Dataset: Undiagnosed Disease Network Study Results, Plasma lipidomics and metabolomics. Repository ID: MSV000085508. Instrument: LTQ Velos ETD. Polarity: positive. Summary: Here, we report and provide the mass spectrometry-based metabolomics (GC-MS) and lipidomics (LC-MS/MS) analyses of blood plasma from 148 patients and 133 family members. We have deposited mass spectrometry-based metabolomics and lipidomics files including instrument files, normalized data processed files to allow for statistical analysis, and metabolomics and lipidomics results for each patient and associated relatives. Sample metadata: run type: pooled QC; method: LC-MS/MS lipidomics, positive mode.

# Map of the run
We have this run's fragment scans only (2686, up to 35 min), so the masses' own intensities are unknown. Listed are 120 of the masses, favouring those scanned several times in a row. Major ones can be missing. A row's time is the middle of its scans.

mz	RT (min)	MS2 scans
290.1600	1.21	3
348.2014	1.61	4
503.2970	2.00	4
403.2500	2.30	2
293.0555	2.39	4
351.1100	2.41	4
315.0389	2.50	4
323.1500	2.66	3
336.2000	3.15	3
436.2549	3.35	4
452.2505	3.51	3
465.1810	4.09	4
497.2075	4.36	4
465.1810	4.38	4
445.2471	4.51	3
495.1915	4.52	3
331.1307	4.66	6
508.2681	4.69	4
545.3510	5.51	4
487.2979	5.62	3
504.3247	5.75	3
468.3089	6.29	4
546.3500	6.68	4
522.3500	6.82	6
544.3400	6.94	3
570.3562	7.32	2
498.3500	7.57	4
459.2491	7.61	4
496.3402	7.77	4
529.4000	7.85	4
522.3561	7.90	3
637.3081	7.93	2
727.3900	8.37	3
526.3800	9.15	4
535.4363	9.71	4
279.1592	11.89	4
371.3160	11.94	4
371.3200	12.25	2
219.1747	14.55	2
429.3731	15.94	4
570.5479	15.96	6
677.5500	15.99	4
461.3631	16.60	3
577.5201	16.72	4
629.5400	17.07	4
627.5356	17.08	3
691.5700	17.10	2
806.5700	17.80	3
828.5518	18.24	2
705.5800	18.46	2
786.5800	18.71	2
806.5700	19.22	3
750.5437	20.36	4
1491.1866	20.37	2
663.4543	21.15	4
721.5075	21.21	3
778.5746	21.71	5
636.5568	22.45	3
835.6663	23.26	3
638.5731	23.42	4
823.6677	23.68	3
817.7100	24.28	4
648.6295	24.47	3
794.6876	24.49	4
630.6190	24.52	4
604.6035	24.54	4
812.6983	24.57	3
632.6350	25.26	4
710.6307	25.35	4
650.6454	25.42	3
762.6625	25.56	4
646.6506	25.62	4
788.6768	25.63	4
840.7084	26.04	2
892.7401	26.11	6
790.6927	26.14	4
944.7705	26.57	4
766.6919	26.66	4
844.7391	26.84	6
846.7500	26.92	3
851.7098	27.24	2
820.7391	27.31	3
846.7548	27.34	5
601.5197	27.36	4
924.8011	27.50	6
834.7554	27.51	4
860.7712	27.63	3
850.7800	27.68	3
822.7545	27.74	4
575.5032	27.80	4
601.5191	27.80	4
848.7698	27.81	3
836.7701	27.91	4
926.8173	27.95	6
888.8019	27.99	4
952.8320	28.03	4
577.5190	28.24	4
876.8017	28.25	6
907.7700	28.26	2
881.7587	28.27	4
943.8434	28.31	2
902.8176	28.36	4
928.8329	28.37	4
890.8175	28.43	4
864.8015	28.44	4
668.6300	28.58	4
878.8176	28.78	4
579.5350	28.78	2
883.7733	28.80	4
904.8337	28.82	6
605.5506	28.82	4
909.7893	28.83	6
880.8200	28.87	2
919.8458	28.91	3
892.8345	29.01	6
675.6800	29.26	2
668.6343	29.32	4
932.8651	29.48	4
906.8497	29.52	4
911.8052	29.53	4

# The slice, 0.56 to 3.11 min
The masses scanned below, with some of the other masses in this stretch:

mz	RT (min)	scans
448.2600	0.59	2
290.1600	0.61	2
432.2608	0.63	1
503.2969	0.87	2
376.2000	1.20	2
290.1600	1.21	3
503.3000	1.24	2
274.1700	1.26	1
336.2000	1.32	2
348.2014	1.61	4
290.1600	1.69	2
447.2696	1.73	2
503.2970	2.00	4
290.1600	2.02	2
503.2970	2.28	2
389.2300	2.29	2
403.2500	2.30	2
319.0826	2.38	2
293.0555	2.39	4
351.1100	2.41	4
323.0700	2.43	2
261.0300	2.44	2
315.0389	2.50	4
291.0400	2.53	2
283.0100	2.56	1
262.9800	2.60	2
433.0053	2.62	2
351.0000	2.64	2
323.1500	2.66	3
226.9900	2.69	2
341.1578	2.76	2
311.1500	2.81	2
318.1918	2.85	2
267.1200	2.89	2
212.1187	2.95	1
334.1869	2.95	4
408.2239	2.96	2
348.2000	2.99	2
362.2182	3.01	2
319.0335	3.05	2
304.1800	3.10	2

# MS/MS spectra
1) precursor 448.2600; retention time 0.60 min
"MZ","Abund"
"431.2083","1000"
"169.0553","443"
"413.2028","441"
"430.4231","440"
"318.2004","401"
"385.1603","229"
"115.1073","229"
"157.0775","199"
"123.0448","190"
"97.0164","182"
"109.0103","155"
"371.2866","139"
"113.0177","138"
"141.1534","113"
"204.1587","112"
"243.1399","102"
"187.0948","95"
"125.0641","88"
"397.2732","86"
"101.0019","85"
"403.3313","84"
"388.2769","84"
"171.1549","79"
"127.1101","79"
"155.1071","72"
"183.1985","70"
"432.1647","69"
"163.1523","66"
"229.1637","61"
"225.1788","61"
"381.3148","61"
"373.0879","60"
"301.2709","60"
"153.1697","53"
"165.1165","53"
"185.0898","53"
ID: Small ions: 155.1071 C9H15O2+, 123.0448 C7H7O2+. Formula: undetermined. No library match.

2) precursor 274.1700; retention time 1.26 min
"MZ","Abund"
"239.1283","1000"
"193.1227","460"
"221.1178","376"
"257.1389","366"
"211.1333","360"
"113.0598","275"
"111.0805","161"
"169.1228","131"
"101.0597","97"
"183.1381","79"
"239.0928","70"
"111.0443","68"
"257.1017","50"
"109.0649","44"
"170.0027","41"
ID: Formula: undetermined. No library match.

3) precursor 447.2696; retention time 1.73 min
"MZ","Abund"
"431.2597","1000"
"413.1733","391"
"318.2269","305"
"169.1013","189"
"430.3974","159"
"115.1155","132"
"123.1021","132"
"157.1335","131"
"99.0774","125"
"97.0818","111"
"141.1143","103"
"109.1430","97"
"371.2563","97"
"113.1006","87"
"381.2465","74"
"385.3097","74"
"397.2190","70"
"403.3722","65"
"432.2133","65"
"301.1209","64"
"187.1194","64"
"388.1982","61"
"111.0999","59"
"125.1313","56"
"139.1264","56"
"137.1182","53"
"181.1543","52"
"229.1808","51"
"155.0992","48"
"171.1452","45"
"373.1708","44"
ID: Neutral losses: C5H7NO3 to 318.2269. Small ions: 169.1013 C13H13+. Formula: undetermined. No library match.

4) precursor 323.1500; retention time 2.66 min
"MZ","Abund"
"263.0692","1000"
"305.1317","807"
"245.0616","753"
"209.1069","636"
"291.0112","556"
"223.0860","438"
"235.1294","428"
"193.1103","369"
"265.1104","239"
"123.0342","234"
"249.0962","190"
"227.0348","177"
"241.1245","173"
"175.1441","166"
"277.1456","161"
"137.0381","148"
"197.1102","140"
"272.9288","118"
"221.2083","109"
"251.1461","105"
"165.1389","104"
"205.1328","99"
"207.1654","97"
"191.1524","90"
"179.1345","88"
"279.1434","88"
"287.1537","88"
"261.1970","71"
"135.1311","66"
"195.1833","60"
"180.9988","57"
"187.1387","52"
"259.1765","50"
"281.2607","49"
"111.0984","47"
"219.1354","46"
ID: Neutral losses: CH2O2 to 277.1456. Small ions: 165.1389 C10H17N2+. Formula: undetermined. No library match.

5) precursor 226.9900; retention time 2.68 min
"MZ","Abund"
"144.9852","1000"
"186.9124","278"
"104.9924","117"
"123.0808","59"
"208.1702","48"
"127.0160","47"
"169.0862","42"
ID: Likely inorganic or metal-containing ion.

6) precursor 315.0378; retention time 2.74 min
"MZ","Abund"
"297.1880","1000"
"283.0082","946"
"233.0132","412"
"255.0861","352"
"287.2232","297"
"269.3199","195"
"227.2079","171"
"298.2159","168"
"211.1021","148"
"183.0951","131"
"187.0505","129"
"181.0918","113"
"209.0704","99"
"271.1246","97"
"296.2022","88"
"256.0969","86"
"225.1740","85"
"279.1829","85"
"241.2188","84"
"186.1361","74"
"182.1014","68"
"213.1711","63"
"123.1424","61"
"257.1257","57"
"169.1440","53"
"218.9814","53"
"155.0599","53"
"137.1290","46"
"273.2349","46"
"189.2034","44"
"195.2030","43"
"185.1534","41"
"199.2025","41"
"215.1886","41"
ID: Likely inorganic or metal-containing ion. This scan alone may not settle the call.

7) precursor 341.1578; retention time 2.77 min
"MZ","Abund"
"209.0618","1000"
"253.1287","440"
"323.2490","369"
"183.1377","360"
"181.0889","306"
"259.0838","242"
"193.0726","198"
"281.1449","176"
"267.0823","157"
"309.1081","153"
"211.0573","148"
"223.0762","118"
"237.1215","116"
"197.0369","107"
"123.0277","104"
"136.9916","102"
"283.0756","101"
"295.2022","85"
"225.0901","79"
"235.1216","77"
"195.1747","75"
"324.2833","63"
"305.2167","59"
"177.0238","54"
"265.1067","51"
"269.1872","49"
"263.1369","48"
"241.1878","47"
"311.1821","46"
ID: Ion formula probably C15H26NaO7+. This scan alone may not settle the call.

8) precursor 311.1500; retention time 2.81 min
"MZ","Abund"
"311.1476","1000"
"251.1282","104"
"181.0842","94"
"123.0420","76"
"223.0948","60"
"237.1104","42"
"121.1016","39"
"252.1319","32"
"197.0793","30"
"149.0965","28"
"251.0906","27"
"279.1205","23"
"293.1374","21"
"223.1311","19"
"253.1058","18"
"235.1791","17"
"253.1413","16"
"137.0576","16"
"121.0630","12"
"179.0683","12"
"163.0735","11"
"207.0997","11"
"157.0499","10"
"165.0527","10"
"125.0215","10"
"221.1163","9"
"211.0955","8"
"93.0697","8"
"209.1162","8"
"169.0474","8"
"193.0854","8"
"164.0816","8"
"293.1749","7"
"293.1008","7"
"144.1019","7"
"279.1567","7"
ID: Neutral losses: C2H4O2 to 251.1282, C6H10O5 to 149.0965. Small ions: 149.0965 C10H13O+, 121.1016 C9H13+, 93.0697 C7H9+. Formula: undetermined. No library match.

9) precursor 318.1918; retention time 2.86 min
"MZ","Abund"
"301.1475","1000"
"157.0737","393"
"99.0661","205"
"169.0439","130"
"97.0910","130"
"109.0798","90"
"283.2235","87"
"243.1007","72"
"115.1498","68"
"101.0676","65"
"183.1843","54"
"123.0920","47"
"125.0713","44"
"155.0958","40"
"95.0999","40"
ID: Composition C15H28NO6+; not identified further. This scan alone may not settle the call. Some main peaks are unassigned, so the spectrum may be mixed.

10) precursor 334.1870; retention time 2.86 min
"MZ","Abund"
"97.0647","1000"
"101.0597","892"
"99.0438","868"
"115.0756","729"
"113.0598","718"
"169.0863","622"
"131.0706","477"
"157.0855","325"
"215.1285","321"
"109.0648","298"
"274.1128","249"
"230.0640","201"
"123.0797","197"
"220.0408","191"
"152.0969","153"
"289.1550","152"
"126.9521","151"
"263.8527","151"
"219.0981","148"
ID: Ion C15H28NO7+, likely [M+NH4]+ of C15H24O7; structure open. This scan alone may not settle the call.
Peak formulas, by exact mass: m/z 215.1285 C11H19O4+; m/z 169.0863 C9H13O3+; m/z 157.0855 C8H13O3+; m/z 131.0706 C6H11O3+; m/z 115.0756 C6H11O2+; m/z 113.0598 C6H9O2+; m/z 109.0648 C7H9O+; m/z 101.0597 C5H9O2+; m/z 99.0438 C5H7O2+; m/z 97.0647 C6H9O+

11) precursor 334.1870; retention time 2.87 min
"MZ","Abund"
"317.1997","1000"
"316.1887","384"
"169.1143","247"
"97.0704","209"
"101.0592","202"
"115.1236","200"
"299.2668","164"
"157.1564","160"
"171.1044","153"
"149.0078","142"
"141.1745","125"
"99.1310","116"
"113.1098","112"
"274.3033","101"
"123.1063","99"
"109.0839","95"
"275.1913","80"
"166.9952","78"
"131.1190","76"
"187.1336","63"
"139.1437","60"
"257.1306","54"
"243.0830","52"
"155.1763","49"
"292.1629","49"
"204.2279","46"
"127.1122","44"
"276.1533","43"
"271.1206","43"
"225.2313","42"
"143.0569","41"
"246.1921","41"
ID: Ion formula probably C15H28NO7+. This scan alone may not settle the call. Some main peaks are unassigned, so the spectrum may be mixed.

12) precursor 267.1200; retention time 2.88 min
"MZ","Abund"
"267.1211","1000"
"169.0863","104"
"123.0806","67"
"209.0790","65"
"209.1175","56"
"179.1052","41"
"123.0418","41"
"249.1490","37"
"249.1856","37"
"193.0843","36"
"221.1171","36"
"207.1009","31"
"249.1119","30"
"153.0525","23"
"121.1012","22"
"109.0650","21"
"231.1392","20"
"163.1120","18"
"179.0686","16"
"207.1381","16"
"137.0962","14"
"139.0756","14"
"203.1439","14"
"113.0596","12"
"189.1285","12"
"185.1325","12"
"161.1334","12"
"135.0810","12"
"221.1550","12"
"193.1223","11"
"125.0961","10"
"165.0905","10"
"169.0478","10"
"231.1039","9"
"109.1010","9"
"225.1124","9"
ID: Ion C12H20NaO5+, likely [M+Na]+ of C12H20O5; structure open. This scan alone may not settle the call.
Peak formulas, by exact mass: m/z 267.1211 C12H20NaO5+ (precursor); m/z 225.1124 C12H17O4+; m/z 209.1175 C12H17O3+; m/z 209.0790 C9H14NaO4+ (C3H6O lost); m/z 193.1223 C12H17O2+; m/z 193.0843 C9H14NaO3+ (C3H6O2 lost); m/z 179.1052 C9H16NaO2+ (C3H4O3 lost); m/z 179.0686 C8H12NaO3+ (C4H8O2 lost); m/z 169.0863 C9H13O3+ (C3H7NaO2 lost); m/z 169.0478 C6H10NaO4+ (C6H10O lost); m/z 165.0905 C10H13O2+; m/z 163.1120 C11H15O+; m/z 153.0525 C6H10NaO3+; m/z 139.0756 C8H11O2+; m/z 137.0962 C9H13O+; m/z 135.0810 C9H11O+; m/z 125.0961 C8H13O+; m/z 123.0806 C8H11O+; m/z 123.0418 C5H8NaO2+; m/z 121.1012 C9H13+; m/z 113.0596 C6H9O2+; m/z 109.1010 C8H13+; m/z 109.0650 C7H9O+

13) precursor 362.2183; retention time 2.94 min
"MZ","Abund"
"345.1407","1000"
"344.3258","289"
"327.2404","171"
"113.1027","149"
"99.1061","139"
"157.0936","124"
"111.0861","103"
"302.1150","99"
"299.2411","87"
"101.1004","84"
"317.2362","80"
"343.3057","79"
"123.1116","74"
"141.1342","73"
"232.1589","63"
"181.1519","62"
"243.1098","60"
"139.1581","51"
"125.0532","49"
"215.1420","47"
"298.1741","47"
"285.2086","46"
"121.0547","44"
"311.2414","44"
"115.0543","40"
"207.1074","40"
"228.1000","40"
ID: Ion formula probably C17H32NO7+. This scan alone may not settle the call. Some main peaks are unassigned, so the spectrum may be mixed.

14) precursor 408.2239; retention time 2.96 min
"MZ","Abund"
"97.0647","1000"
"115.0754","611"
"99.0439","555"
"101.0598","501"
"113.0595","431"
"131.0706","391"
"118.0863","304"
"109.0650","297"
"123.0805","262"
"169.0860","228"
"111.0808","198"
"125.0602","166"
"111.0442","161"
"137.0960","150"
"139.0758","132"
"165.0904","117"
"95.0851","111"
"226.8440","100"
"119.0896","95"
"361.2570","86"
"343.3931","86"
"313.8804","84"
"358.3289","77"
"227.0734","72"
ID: Ranked ion formulas (unconfirmed): C18H34NO9+ 0.72; C19H38NO4S2+ 0.13. Assuming C18H34NO9+: assigned product ions: 169.0860 C9H13O3+, 165.0904 C10H13O2+, 139.0758 C8H11O2+, 137.0960 C9H13O+, 131.0706 C6H11O3+, 125.0602 C7H9O2+, 123.0805 C8H11O+, 115.0754 C6H11O2+, 113.0595 C6H9O2+, 111.0808 C7H11O+, 111.0442 C6H7O2+, 109.0650 C7H9O+, 101.0598 C5H9O2+, 99.0439 C5H7O2+, 97.0647 C6H9O+, 95.0851 C7H11+. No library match.

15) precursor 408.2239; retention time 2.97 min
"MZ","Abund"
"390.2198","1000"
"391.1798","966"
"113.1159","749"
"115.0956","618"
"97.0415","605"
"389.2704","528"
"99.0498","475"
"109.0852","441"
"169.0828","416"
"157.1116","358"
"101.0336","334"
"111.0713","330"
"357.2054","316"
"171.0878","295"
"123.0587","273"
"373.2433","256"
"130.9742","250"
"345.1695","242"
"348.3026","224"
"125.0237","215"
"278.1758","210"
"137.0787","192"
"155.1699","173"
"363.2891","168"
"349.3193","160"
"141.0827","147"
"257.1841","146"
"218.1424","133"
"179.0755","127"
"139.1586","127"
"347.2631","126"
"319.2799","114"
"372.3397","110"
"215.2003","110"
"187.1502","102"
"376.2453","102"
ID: Small ions: 171.0878 C6H11N4O2+, 125.0237 C6H5O3+. Formula: undetermined. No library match.

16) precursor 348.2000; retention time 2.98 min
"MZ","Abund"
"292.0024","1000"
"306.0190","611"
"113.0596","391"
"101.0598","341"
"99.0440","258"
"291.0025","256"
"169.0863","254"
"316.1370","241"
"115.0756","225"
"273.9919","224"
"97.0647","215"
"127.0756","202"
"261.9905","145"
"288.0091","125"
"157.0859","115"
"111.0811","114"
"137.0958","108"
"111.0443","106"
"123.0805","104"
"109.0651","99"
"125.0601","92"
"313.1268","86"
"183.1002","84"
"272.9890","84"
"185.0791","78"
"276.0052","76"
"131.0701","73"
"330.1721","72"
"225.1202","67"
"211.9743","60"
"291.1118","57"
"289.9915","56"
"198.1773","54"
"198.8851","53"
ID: Ion formula probably C16H30NO7+.

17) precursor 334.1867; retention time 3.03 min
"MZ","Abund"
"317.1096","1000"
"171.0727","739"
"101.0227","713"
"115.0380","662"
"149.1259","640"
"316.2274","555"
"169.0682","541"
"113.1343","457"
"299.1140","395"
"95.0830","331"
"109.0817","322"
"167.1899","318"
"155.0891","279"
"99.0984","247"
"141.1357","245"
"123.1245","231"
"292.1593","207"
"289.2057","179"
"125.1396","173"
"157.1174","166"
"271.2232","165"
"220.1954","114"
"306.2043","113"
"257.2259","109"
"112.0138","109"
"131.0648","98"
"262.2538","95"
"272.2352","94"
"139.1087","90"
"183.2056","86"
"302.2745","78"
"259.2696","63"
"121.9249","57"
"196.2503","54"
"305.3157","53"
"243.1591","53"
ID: Composition C15H28NO7+; not identified further. This scan alone may not settle the call. Some main peaks are unassigned, so the spectrum may be mixed.

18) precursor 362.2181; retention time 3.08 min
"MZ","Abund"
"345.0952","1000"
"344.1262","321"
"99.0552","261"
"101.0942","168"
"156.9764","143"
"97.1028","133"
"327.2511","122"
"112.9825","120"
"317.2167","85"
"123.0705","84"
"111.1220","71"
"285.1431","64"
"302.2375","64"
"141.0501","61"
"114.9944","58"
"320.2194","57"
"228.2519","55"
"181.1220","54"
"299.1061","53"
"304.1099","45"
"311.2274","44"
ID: Composition C17H32NO7+; not identified further. This scan alone may not settle the call. Some main peaks are unassigned, so the spectrum may be mixed.

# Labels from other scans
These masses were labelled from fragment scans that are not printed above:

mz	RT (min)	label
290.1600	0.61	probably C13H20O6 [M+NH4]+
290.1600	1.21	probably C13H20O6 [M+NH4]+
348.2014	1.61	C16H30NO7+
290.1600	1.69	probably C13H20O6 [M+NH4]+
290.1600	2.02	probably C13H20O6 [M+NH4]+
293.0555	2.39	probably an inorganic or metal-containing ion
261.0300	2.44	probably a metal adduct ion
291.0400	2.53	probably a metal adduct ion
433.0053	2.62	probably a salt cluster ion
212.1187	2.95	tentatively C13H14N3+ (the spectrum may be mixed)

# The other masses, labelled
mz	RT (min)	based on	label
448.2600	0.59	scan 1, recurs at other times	no label (perhaps background, or a peak's tail)
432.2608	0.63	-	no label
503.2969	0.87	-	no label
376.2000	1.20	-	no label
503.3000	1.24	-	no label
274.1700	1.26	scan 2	no label
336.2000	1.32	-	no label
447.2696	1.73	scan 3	no label
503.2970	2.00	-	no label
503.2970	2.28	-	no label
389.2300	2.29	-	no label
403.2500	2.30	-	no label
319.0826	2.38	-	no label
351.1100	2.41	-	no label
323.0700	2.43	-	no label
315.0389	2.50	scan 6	probably an inorganic or metal-containing ion
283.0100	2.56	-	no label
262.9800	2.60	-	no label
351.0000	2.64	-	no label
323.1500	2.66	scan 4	no label
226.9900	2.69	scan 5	probably an inorganic or metal-containing ion
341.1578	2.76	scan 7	tentatively C15H26NaO7+
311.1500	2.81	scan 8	no label
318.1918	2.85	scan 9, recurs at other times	probably C15H28NO6+ (the spectrum may be mixed) (perhaps background, or a peak's tail)
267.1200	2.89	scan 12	probably C12H20O5 [M+Na]+
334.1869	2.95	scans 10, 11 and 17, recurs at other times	probably C15H24O7 [M+NH4]+ (perhaps background, or a peak's tail)
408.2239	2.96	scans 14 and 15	no label
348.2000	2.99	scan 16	tentatively C16H30NO7+
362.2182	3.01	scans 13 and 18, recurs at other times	tentatively C17H32NO7+ (the spectrum may be mixed) (perhaps background, or a peak's tail)
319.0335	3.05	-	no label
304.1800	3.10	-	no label